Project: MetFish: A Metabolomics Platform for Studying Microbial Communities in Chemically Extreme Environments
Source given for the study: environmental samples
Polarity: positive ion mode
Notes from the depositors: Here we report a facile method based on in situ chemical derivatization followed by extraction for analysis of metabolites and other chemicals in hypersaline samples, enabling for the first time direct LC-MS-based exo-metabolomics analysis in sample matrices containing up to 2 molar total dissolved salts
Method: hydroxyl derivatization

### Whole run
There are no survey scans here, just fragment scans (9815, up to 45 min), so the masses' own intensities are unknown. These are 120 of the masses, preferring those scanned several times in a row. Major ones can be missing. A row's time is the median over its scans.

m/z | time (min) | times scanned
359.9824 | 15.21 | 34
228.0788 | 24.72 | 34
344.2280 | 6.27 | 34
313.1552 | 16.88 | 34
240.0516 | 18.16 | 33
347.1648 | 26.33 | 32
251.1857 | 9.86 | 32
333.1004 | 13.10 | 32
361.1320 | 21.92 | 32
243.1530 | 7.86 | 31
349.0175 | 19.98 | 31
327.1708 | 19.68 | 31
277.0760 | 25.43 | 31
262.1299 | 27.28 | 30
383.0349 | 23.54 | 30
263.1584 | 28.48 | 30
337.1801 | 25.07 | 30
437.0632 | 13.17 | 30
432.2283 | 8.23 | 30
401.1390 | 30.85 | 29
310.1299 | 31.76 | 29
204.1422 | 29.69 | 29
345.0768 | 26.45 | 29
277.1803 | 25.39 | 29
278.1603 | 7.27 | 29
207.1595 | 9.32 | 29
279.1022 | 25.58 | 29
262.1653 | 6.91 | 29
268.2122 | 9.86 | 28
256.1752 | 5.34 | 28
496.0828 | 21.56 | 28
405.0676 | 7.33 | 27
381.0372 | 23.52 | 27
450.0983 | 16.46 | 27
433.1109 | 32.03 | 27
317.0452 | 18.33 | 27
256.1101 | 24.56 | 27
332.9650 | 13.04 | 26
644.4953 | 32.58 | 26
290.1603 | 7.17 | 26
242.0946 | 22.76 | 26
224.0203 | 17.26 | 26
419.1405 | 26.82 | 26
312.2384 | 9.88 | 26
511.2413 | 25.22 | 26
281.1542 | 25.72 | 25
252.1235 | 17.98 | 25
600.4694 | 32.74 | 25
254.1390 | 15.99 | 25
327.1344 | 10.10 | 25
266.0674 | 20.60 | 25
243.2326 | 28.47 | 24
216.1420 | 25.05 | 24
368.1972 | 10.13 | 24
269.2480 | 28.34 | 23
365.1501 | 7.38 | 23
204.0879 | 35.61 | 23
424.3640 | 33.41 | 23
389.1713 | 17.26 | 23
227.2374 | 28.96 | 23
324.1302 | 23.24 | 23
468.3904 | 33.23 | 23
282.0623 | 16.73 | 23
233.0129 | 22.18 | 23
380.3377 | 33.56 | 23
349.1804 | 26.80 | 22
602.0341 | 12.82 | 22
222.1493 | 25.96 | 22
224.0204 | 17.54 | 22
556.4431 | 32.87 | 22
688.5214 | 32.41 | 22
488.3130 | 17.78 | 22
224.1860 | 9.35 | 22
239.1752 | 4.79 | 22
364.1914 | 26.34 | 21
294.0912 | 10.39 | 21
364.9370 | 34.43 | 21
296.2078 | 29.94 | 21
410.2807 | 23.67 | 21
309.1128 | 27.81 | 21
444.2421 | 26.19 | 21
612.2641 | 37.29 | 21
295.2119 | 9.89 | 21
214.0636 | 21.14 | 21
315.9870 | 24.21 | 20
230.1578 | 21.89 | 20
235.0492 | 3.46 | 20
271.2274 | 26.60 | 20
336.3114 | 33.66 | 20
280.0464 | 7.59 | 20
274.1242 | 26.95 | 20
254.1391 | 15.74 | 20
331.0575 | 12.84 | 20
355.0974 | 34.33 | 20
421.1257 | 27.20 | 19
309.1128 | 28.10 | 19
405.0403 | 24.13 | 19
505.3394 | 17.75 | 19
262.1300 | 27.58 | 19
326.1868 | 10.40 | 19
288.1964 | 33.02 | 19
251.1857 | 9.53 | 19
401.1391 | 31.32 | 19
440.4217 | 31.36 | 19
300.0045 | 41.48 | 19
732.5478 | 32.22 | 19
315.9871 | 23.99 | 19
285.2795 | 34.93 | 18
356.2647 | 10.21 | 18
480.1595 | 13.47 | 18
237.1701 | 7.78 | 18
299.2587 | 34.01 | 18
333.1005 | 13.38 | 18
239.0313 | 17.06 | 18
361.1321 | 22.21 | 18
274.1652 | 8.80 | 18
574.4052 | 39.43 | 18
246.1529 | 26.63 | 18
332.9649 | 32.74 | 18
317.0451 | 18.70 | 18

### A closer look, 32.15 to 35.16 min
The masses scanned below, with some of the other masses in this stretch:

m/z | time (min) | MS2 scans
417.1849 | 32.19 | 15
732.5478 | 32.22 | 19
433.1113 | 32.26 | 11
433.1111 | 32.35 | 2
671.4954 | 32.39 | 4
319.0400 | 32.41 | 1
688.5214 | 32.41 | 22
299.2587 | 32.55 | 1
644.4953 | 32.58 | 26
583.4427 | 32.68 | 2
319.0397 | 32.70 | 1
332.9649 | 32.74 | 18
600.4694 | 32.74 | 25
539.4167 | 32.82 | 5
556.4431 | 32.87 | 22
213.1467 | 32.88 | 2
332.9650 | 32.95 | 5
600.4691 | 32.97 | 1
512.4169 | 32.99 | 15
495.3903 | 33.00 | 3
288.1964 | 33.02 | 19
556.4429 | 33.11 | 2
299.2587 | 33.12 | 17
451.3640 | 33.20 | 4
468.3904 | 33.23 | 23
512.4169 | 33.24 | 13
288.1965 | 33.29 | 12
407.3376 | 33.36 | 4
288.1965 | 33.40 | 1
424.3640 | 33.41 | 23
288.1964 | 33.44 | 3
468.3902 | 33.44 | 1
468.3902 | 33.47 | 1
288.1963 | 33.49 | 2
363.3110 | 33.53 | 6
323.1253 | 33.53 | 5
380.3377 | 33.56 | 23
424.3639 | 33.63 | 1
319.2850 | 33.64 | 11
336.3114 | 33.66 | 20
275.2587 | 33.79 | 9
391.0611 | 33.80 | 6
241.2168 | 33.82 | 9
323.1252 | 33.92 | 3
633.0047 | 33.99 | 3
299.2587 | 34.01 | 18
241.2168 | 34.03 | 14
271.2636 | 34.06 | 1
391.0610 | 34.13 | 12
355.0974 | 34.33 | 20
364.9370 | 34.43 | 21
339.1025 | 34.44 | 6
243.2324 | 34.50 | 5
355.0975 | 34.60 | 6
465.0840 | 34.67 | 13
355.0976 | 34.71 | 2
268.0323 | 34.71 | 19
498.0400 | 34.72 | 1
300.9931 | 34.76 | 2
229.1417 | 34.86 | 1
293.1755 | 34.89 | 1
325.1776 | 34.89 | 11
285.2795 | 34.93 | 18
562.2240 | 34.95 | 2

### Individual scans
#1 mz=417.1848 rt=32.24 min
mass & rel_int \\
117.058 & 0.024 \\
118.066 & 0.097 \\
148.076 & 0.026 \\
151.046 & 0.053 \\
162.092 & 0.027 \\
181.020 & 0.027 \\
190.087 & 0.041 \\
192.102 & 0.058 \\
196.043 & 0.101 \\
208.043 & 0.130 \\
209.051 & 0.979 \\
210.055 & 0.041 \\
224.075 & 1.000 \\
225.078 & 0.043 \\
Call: C22H29N2O4S+; most likely C22H28N2O4S as [M+H]+. No structure assigned. Confidence 0.73.
Peaks:
118.066 C8H8N+
190.087 C11H12NO2+
192.102 C11H14NO2+
196.043 C9H10NO2S+
208.043 C10H10NO2S+
209.051 C10H11NO2S+•
224.075 C11H14NO2S+

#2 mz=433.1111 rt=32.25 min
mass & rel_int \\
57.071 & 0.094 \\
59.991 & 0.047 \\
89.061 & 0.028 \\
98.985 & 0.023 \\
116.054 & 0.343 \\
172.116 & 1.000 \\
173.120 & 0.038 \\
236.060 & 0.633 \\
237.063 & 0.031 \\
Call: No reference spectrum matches. Ranked ion formulas (unconfirmed): C17H25N2O7S2+ 0.26. Fragments with one fitting formula: 57.071 C4H9+.

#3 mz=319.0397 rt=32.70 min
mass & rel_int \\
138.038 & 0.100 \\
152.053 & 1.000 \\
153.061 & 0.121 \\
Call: C15H15N2S3+; most likely C15H14N2S3 as [M+H]+. No structure assigned. Confidence 0.81. Likely class: Benzothiazoles.
Chance of each structure for C15H14N2S3 [M+H]+:
0.16 CN(C)c1ccc(SSc2nc3ccccc3s2)cc1 (in silico)
0.84 other
Peaks:
138.038 C7H8NS+
152.053 C8H10NS+
153.061 C8H11NS+•

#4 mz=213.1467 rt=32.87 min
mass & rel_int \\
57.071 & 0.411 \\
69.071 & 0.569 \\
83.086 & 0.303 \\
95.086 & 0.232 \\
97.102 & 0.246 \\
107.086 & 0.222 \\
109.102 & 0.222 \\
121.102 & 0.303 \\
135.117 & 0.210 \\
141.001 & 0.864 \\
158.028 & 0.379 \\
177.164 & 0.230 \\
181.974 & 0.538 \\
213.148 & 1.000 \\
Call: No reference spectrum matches. No formula scored well. Fragments with one fitting formula: 57.071 C4H9+.

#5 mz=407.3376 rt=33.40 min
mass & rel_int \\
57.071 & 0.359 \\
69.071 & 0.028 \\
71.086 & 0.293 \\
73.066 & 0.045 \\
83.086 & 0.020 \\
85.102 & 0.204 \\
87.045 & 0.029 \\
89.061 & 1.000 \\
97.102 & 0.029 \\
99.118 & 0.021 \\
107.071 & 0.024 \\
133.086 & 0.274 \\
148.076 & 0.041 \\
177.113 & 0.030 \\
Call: [M+H]+ of Laureth-5 (C22H46O6); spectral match. CCCCCCCCCCCCOCCOCCOCCOCCOCCO Chain, branch and double-bond positions are not determined.
Peaks:
57.071 C4H9+
69.071 C5H9+
71.086 C5H11+
73.066 C4H9O+
83.086 C6H11+
85.102 C6H13+
87.045 C4H7O2+
97.102 C7H13+
99.118 C7H15+

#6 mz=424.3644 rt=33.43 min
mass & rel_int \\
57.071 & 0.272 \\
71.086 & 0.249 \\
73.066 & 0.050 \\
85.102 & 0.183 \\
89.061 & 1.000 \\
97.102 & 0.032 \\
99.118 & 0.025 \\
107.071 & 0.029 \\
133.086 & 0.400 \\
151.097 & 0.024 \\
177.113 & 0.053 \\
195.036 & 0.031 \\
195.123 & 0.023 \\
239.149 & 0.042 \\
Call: Comes out with scan 5, and together they fit one molecule, C22H46O6, as [M+H]+ there and [M+NH4]+ here. Tentatively Laureth-5, CCCCCCCCCCCCOCCOCCOCCOCCOCCO or a related isomer (C22H46O6, [M+NH4]+). Confidence 0.56.
Peaks:
57.071 C4H9+
71.086 C5H11+
73.066 C4H9O+
85.102 C6H13+

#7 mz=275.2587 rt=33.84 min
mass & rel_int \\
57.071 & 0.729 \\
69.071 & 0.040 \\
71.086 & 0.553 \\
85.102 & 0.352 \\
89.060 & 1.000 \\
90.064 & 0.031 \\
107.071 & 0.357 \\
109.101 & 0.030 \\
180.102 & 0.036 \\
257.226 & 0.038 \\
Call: Tentatively 2-(2-dodecoxyethoxy)ethanol, CCCCCCCCCCCCOCCOCCO or a related isomer (C16H34O3, [M+H]+). Confidence 0.51.
Chance of each structure for C16H34O3 [M+H]+:
0.45 2-(2-dodecoxyethoxy)ethanol, CCCCCCCCCCCCOCCOCCO
0.55 other
Peaks:
57.071 C4H9+
71.086 C5H11+
85.102 C6H13+
107.071 C4H11O3+

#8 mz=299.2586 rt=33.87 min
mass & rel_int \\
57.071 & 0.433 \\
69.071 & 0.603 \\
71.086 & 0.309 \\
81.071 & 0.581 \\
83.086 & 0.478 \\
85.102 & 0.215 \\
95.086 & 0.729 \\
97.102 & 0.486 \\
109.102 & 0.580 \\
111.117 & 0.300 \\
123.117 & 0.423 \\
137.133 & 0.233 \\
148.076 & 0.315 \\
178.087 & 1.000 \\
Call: Composition C18H35O3+; not identified further. Confidence 1.00.
Peaks:
57.071 C4H9+
69.071 C5H9+
71.086 C5H11+
81.071 C6H9+
83.086 C6H11+
85.102 C6H13+
95.086 C7H11+
97.102 C7H13+
109.102 C8H13+
111.117 C8H15+
123.117 C9H15+
137.133 C10H17+

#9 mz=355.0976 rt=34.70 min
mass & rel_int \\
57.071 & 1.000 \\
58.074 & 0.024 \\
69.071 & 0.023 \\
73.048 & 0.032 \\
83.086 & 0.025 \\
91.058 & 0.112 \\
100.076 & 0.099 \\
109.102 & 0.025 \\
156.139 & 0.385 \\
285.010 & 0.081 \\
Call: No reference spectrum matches. Ranked ion formulas (unconfirmed): C15H19N2O6S+ 0.09. Fragments with one fitting formula: 100.076 C5H10NO+, 57.071 C4H9+.

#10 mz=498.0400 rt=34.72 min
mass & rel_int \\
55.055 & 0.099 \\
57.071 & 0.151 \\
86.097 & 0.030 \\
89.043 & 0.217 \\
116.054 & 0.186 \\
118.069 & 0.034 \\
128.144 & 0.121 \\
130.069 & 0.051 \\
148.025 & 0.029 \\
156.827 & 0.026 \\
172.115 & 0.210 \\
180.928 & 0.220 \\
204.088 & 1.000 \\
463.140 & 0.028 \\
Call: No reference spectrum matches. Ranked ion formulas (unconfirmed): C16H20NO13S2+ 0.09. Fragments with one fitting formula: 128.144 C8H18N+, 57.071 C4H9+, 55.055 C4H7+.

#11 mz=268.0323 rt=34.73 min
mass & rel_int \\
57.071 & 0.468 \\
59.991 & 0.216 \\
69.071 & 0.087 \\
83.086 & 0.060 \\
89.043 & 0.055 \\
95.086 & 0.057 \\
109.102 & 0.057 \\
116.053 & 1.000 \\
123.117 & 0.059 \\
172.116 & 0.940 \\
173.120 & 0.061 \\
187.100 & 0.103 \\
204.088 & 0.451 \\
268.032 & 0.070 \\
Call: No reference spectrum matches. No formula scored well. Fragments with one fitting formula: 57.071 C4H9+.

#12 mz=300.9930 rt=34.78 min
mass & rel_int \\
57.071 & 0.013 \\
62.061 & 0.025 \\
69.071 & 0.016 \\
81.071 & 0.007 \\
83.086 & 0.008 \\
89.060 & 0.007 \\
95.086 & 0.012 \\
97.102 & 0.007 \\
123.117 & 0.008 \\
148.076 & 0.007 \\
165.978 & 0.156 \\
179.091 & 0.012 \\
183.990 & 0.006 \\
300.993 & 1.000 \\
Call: C14H9N2S3+; most likely C14H8N2S3 as [M+H]+. No structure assigned. A better scan would help confirm this. Confidence 0.90.
Chance of each structure for C14H8N2S3 [M+H]+:
0.19 2-(1,3-benzothiazol-2-ylsulfanyl)-1,3-benzothiazole, c1ccc2sc(Sc3nc4ccccc4s3)nc2c1
0.07 1-isothiocyanato-4-(4-isothiocyanatophenyl)sulfanylbenzene, S=C=Nc1ccc(Sc2ccc(N=C=S)cc2)cc1
0.74 other
Peaks:
165.978 C7H4NS2+
300.993 C14H9N2S3+ precursor

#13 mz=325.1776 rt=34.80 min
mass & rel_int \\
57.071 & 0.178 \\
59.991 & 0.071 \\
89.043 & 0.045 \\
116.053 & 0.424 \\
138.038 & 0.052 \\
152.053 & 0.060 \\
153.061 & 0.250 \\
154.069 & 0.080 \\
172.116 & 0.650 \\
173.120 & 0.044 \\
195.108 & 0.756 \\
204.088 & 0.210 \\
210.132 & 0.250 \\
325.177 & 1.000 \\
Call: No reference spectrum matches. Ranked ion formulas (unconfirmed): C17H29N2S2+ 0.50. If C17H29N2S2+: fragment formulas: 210.132 C12H20NS+, 204.088 C9H18NS2+, 172.116 C9H18NS+, 154.069 C8H12NS+, 152.053 C8H10NS+, 138.038 C7H8NS+, 116.053 C5H10NS+, 89.043 C4H9S+, 59.991 CH2NS+, 57.071 C4H9+.

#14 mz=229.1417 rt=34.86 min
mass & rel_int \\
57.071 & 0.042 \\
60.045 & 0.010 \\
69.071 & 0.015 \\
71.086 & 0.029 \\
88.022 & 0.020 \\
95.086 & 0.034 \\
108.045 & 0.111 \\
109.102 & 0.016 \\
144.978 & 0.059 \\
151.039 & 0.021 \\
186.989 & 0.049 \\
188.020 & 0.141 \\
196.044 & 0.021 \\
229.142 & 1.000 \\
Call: Ion formula probably C10H22NaO4+. This spectrum alone may not be enough to confirm it.

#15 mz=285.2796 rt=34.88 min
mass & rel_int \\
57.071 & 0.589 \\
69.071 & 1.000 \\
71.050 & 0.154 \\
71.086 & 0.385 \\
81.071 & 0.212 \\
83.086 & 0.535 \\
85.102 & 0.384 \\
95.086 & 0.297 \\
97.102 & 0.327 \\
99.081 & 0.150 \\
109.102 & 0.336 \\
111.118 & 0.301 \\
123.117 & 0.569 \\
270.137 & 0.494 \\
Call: C18H37O2+; most likely C18H36O2 as [M+H]+. No structure assigned. Confidence 0.95.
Peaks:
57.071 C4H9+
69.071 C5H9+
71.050 C4H7O+
71.086 C5H11+
81.071 C6H9+
83.086 C6H11+
85.102 C6H13+
95.086 C7H11+
97.102 C7H13+
99.081 C6H11O+
109.102 C8H13+
111.118 C8H15+
123.117 C9H15+

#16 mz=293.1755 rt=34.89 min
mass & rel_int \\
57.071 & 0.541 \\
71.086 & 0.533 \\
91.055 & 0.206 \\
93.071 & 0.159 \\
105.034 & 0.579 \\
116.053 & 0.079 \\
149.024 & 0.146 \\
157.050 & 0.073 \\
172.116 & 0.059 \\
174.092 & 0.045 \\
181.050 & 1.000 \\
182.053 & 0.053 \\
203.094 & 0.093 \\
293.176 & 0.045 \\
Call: Tentatively 4-O-(2-ethylhexyl) 1-O-methyl benzene-1,4-dicarboxylate, CCCCC(CC)COC(=O)c1ccc(C(=O)OC)cc1 or a related isomer (C17H24O4, [M+H]+). Confidence 0.51.
Chance of each structure for C17H24O4 [M+H]+:
0.25 4-O-(2-ethylhexyl) 1-O-methyl benzene-1,4-dicarboxylate, CCCCC(CC)COC(=O)c1ccc(C(=O)OC)cc1
0.18 1-O-methyl 4-O-octyl benzene-1,4-dicarboxylate, CCCCCCCCOC(=O)c1ccc(C(=O)OC)cc1
0.57 other
Peaks:
57.071 C4H9+
71.086 C5H11+
91.055 C7H7+
93.071 C7H9+
105.034 C7H5O+
149.024 C8H5O3+
157.050 C7H9O4+
181.050 C9H9O4+
293.176 C17H25O4+ precursor

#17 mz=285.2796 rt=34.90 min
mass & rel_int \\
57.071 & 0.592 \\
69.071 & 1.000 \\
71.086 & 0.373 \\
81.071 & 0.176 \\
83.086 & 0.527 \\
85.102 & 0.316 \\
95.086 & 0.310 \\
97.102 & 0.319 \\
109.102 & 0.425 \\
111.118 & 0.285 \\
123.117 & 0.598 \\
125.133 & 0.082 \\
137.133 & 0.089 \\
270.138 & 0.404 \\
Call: C18H37O2+; most likely C18H36O2 as [M+H]+. No structure assigned. Confidence 0.95.
Peaks:
57.071 C4H9+
69.071 C5H9+
71.086 C5H11+
81.071 C6H9+
83.086 C6H11+
85.102 C6H13+
95.086 C7H11+
97.102 C7H13+
109.102 C8H13+
111.118 C8H15+
123.117 C9H15+
125.133 C9H17+
137.133 C10H17+

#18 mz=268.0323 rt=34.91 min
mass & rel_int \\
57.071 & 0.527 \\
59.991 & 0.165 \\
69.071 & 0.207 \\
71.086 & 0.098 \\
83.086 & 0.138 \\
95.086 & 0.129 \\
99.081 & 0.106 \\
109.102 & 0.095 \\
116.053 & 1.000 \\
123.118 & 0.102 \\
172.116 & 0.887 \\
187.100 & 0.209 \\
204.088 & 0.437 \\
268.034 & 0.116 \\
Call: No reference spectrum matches. No formula scored well. Fragments with one fitting formula: 57.071 C4H9+.

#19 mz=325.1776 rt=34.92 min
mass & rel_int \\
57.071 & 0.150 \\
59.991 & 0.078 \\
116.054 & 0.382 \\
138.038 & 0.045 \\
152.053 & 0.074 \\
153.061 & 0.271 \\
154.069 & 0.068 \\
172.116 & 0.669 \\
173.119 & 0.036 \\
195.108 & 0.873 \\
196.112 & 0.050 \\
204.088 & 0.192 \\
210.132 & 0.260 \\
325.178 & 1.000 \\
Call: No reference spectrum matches. Ranked ion formulas (unconfirmed): C17H29N2S2+ 0.49. Fragments with one fitting formula: 57.071 C4H9+.

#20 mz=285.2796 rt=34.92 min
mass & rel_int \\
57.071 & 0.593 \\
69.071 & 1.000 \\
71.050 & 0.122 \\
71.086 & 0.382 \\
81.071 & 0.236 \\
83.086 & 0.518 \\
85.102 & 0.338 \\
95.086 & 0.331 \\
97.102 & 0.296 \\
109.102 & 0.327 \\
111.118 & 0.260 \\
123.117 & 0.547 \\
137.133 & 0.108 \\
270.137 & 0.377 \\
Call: C18H37O2+; most likely C18H36O2 as [M+H]+. No structure assigned. Confidence 0.95.
Peaks:
57.071 C4H9+
69.071 C5H9+
71.050 C4H7O+
71.086 C5H11+
81.071 C6H9+
83.086 C6H11+
85.102 C6H13+
95.086 C7H11+
97.102 C7H13+
109.102 C8H13+
111.118 C8H15+
123.117 C9H15+
137.133 C10H17+

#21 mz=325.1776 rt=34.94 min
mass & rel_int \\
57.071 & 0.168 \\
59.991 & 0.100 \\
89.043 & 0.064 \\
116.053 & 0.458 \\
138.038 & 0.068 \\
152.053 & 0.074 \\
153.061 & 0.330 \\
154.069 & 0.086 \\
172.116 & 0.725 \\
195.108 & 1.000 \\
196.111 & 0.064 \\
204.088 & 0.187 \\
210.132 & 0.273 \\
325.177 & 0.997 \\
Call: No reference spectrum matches. Ranked ion formulas (unconfirmed): C17H29N2S2+ 0.48. Fragments with one fitting formula: 57.071 C4H9+.

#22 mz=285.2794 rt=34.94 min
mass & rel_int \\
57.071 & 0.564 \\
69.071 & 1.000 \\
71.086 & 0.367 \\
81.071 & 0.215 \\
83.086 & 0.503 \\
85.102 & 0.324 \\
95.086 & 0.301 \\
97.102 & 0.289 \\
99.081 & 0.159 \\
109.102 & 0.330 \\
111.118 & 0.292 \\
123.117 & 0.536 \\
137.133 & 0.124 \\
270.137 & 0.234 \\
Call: C18H37O2+; most likely C18H36O2 as [M+H]+. No structure assigned. Confidence 0.95.
Peaks:
57.071 C4H9+
69.071 C5H9+
71.086 C5H11+
81.071 C6H9+
83.086 C6H11+
85.102 C6H13+
95.086 C7H11+
97.102 C7H13+
99.081 C6H11O+
109.102 C8H13+
111.118 C8H15+
123.117 C9H15+
137.133 C10H17+

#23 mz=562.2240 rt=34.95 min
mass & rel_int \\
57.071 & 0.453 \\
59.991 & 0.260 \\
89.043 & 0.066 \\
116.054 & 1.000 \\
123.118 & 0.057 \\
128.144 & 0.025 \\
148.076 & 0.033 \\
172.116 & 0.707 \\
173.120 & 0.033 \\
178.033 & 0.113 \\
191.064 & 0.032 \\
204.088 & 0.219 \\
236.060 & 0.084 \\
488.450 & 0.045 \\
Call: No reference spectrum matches. Ranked ion formulas (unconfirmed): C27H41KNO7S+ 0.13. Fragments with one fitting formula: 123.118 C9H15+, 57.071 C4H9+.

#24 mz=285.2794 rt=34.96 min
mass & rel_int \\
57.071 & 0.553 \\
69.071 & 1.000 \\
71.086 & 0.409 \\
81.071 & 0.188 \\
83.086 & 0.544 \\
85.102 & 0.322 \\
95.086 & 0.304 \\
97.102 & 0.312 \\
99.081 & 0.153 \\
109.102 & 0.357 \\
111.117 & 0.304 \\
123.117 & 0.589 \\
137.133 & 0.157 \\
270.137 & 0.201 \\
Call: C18H37O2+; most likely C18H36O2 as [M+H]+. No structure assigned. Confidence 0.95.
Peaks:
57.071 C4H9+
69.071 C5H9+
71.086 C5H11+
81.071 C6H9+
83.086 C6H11+
85.102 C6H13+
95.086 C7H11+
97.102 C7H13+
99.081 C6H11O+
109.102 C8H13+
111.117 C8H15+
123.117 C9H15+
137.133 C10H17+

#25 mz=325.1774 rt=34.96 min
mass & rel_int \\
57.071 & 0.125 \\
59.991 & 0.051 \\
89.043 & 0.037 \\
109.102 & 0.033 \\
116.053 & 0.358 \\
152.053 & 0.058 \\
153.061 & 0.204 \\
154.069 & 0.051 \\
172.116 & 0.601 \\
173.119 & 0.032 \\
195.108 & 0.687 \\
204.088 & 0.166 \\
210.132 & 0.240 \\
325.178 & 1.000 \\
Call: Ion formula probably C16H25N2O5+. This spectrum alone may not be enough to confirm it.

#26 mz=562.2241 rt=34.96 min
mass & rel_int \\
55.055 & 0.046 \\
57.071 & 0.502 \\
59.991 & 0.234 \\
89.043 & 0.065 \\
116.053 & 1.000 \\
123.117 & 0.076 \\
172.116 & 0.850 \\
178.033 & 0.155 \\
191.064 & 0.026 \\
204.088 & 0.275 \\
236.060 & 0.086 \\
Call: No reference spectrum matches. No formula scored well. Fragments with one fitting formula: 123.117 C9H15+, 57.071 C4H9+.

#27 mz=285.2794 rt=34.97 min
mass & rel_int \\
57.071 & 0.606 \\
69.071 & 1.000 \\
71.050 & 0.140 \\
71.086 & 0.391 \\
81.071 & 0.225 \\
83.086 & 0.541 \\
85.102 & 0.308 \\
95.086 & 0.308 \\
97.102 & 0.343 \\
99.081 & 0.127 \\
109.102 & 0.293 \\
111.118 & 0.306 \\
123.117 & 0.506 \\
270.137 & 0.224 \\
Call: C18H37O2+; most likely C18H36O2 as [M+H]+. No structure assigned. Confidence 0.95.
Peaks:
57.071 C4H9+
69.071 C5H9+
71.050 C4H7O+
71.086 C5H11+
81.071 C6H9+
83.086 C6H11+
85.102 C6H13+
95.086 C7H11+
97.102 C7H13+
99.081 C6H11O+
109.102 C8H13+
111.118 C8H15+
123.117 C9H15+

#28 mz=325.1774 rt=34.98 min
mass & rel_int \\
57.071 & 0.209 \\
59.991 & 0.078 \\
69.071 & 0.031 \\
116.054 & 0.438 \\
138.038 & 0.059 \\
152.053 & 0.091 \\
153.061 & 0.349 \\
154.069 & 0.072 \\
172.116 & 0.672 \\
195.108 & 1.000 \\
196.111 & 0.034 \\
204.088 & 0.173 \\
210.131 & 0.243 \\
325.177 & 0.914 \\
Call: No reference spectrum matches. Ranked ion formulas (unconfirmed): C17H29N2S2+ 0.17. Fragments with one fitting formula: 57.071 C4H9+.

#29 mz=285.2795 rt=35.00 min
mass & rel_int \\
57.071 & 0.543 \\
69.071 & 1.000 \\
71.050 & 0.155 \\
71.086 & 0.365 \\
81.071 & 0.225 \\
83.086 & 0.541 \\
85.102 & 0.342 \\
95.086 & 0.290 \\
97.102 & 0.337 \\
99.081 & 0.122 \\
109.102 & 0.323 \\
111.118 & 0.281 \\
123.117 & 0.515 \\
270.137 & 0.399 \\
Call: C18H37O2+; most likely C18H36O2 as [M+H]+. No structure assigned. Confidence 0.95.
Peaks:
57.071 C4H9+
69.071 C5H9+
71.050 C4H7O+
71.086 C5H11+
81.071 C6H9+
83.086 C6H11+
85.102 C6H13+
95.086 C7H11+
97.102 C7H13+
99.081 C6H11O+
109.102 C8H13+
111.118 C8H15+
123.117 C9H15+

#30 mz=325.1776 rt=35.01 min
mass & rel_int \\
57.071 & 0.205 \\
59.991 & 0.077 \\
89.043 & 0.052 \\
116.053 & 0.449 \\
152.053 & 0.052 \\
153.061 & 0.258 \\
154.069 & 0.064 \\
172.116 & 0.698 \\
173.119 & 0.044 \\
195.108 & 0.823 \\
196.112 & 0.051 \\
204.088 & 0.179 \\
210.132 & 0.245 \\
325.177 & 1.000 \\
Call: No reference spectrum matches. Ranked ion formulas (unconfirmed): C17H29N2S2+ 0.17. Fragments with one fitting formula: 57.071 C4H9+.

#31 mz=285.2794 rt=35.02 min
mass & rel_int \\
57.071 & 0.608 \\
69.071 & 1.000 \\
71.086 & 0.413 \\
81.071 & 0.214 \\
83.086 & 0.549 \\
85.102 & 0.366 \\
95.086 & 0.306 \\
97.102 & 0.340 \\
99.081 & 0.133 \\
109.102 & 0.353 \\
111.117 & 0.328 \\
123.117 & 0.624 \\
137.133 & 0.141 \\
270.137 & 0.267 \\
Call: C18H37O2+; most likely C18H36O2 as [M+H]+. No structure assigned. Confidence 0.95.
Peaks:
57.071 C4H9+
69.071 C5H9+
71.086 C5H11+
81.071 C6H9+
83.086 C6H11+
85.102 C6H13+
95.086 C7H11+
97.102 C7H13+
99.081 C6H11O+
109.102 C8H13+
111.117 C8H15+
123.117 C9H15+
137.133 C10H17+

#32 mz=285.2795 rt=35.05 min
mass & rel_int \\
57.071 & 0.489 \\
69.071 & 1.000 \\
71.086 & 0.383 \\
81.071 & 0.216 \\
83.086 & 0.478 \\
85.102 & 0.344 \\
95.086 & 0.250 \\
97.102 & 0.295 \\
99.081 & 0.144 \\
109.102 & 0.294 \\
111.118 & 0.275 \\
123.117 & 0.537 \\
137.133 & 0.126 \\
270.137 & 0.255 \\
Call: C18H37O2+; most likely C18H36O2 as [M+H]+. No structure assigned. Confidence 0.95.
Peaks:
57.071 C4H9+
69.071 C5H9+
71.086 C5H11+
81.071 C6H9+
83.086 C6H11+
85.102 C6H13+
95.086 C7H11+
97.102 C7H13+
99.081 C6H11O+
109.102 C8H13+
111.118 C8H15+
123.117 C9H15+
137.133 C10H17+

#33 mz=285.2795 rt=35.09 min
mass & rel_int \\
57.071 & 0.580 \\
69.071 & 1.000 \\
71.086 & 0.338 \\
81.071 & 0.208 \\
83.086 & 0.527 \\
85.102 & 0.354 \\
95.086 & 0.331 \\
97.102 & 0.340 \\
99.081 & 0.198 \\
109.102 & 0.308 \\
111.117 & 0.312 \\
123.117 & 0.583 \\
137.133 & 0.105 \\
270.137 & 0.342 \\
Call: C18H37O2+; most likely C18H36O2 as [M+H]+. No structure assigned. Confidence 0.95.
Peaks:
57.071 C4H9+
69.071 C5H9+
71.086 C5H11+
81.071 C6H9+
83.086 C6H11+
85.102 C6H13+
95.086 C7H11+
97.102 C7H13+
99.081 C6H11O+
109.102 C8H13+
111.117 C8H15+
123.117 C9H15+
137.133 C10H17+

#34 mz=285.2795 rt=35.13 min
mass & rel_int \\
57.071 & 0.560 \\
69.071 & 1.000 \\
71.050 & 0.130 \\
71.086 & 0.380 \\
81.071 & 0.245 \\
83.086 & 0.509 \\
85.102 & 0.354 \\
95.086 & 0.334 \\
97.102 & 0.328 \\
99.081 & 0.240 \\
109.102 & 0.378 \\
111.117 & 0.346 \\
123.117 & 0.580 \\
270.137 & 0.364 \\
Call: C18H37O2+; most likely C18H36O2 as [M+H]+. No structure assigned. Confidence 0.95.
Peaks:
57.071 C4H9+
69.071 C5H9+
71.050 C4H7O+
71.086 C5H11+
81.071 C6H9+
83.086 C6H11+
85.102 C6H13+
95.086 C7H11+
97.102 C7H13+
99.081 C6H11O+
109.102 C8H13+
111.117 C8H15+
123.117 C9H15+

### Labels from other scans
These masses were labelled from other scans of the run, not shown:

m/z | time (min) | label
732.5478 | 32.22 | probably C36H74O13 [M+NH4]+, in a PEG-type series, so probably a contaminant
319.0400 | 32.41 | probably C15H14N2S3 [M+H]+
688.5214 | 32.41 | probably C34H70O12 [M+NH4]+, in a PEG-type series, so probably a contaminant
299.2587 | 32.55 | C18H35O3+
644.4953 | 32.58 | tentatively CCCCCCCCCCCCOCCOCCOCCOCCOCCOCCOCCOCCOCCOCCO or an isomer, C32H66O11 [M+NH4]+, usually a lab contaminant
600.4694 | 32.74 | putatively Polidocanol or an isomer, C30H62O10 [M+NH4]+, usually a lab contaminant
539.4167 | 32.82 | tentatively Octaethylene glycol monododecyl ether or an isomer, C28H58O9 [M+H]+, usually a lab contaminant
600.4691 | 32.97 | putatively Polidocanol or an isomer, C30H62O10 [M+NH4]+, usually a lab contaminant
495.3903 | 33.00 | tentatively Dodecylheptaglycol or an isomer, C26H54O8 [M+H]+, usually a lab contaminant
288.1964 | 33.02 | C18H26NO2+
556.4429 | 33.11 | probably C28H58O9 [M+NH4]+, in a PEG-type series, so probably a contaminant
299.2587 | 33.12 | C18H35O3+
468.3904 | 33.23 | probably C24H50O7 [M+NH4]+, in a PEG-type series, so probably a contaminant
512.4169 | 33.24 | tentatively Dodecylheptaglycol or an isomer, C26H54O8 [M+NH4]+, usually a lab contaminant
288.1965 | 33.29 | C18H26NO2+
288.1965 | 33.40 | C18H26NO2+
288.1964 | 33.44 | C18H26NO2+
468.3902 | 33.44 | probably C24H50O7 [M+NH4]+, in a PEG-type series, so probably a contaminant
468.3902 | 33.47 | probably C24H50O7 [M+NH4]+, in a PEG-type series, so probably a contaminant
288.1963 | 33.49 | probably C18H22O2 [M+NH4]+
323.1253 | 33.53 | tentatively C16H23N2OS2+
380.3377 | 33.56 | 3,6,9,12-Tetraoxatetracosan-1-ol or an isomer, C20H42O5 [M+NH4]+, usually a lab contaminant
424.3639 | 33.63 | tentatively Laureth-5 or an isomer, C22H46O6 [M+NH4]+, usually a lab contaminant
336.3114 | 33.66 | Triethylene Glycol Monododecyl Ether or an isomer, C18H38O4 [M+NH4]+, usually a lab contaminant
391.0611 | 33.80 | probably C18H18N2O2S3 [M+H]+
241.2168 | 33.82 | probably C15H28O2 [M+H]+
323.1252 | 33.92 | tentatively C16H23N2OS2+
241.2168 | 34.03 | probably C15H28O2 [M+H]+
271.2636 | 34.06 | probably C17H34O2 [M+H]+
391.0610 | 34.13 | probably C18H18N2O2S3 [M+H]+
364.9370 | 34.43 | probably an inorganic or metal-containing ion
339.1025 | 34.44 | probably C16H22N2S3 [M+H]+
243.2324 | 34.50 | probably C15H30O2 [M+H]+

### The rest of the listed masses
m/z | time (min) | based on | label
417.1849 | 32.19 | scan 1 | probably C22H28N2O4S [M+H]+
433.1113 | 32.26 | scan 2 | unassigned
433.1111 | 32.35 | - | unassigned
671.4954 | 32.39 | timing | probably [M+H]+ of the molecule that gives 688.5214 (C34H70O12), in a PEG-type series, so probably a contaminant
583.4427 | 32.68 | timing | probably [M+H]+ of the molecule that gives 600.4694 (putatively Polidocanol or an isomer), usually a lab contaminant
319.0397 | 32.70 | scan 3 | probably C15H14N2S3 [M+H]+
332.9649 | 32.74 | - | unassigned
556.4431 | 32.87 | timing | probably [M+NH4]+ of the molecule that gives 539.4167 (tentatively Octaethylene glycol monododecyl ether or an isomer), usually a lab contaminant
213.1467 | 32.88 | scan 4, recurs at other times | unassigned (perhaps background, or a peak's tail)
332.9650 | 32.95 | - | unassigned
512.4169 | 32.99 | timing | probably [M+NH4]+ of the molecule that gives 495.3903 (tentatively Dodecylheptaglycol or an isomer), usually a lab contaminant
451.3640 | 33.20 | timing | probably [M+H]+ of the molecule that gives 468.3904 (C24H50O7), in a PEG-type series, so probably a contaminant
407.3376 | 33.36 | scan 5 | putatively Laureth-5 or an isomer, C22H46O6 [M+H]+, usually a lab contaminant
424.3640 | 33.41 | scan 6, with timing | probably [M+NH4]+ of the molecule that gives 407.3376 (putatively Laureth-5 or an isomer), usually a lab contaminant
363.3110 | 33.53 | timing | probably [M+H]+ of the molecule that gives 380.3377 (3,6,9,12-Tetraoxatetracosan-1-ol or an isomer), usually a lab contaminant
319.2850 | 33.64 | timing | probably [M+H]+ of the molecule that gives 336.3114 (Triethylene Glycol Monododecyl Ether or an isomer), usually a lab contaminant
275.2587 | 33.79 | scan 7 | tentatively 2-(2-dodecoxyethoxy)ethanol or an isomer, C16H34O3 [M+H]+, usually a lab contaminant
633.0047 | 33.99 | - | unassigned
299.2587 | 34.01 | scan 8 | C18H35O3+
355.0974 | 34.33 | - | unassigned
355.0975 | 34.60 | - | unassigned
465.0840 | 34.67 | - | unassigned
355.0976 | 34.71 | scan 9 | unassigned
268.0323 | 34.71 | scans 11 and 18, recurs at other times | unassigned (perhaps background, or a peak's tail)
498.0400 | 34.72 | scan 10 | unassigned
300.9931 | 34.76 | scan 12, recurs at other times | probably C14H8N2S3 [M+H]+ (perhaps background, or a peak's tail)
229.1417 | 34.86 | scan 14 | tentatively C10H22NaO4+
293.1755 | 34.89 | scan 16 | tentatively 4-O-(2-ethylhexyl) 1-O-methyl benzene-1,4-dicarboxylate or an isomer, C17H24O4 [M+H]+
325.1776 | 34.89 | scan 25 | tentatively C16H25N2O5+
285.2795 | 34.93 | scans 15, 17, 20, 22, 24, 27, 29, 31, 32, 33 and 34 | probably C18H36O2 [M+H]+
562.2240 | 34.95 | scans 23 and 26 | unassigned

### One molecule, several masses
- At 32.41 min, 2 masses probably come from one molecule, C34H70O12, in a PEG-type series, so probably a contaminant: 688.5214 [M+NH4]+ and 671.4954 [M+H]+.
- At 32.74 min, 2 masses probably come from one molecule, putatively Polidocanol or an isomer (C30H62O10), usually a lab contaminant: 600.4694 [M+NH4]+ and 583.4427 [M+H]+.
- At 32.82 min, 2 masses probably come from one molecule, tentatively Octaethylene glycol monododecyl ether or an isomer (C28H58O9), usually a lab contaminant: 539.4167 [M+H]+ and 556.4431 [M+NH4]+.
- At 33.00 min, 2 masses probably come from one molecule, tentatively Dodecylheptaglycol or an isomer (C26H54O8), usually a lab contaminant: 495.3903 [M+H]+ and 512.4169 [M+NH4]+.
- At 33.23 min, 2 masses probably come from one molecule, C24H50O7, in a PEG-type series, so probably a contaminant: 468.3904 [M+NH4]+ and 451.3640 [M+H]+.
- At 33.36 min, 2 masses probably come from one molecule, putatively Laureth-5 or an isomer (C22H46O6), usually a lab contaminant: 407.3376 [M+H]+ and 424.3640 [M+NH4]+.
- At 33.56 min, 2 masses probably come from one molecule, 3,6,9,12-Tetraoxatetracosan-1-ol or an isomer (C20H42O5), usually a lab contaminant: 380.3377 [M+NH4]+ and 363.3110 [M+H]+.
- At 33.66 min, 2 masses probably come from one molecule, Triethylene Glycol Monododecyl Ether or an isomer (C18H38O4), usually a lab contaminant: 336.3114 [M+NH4]+ and 319.2850 [M+H]+.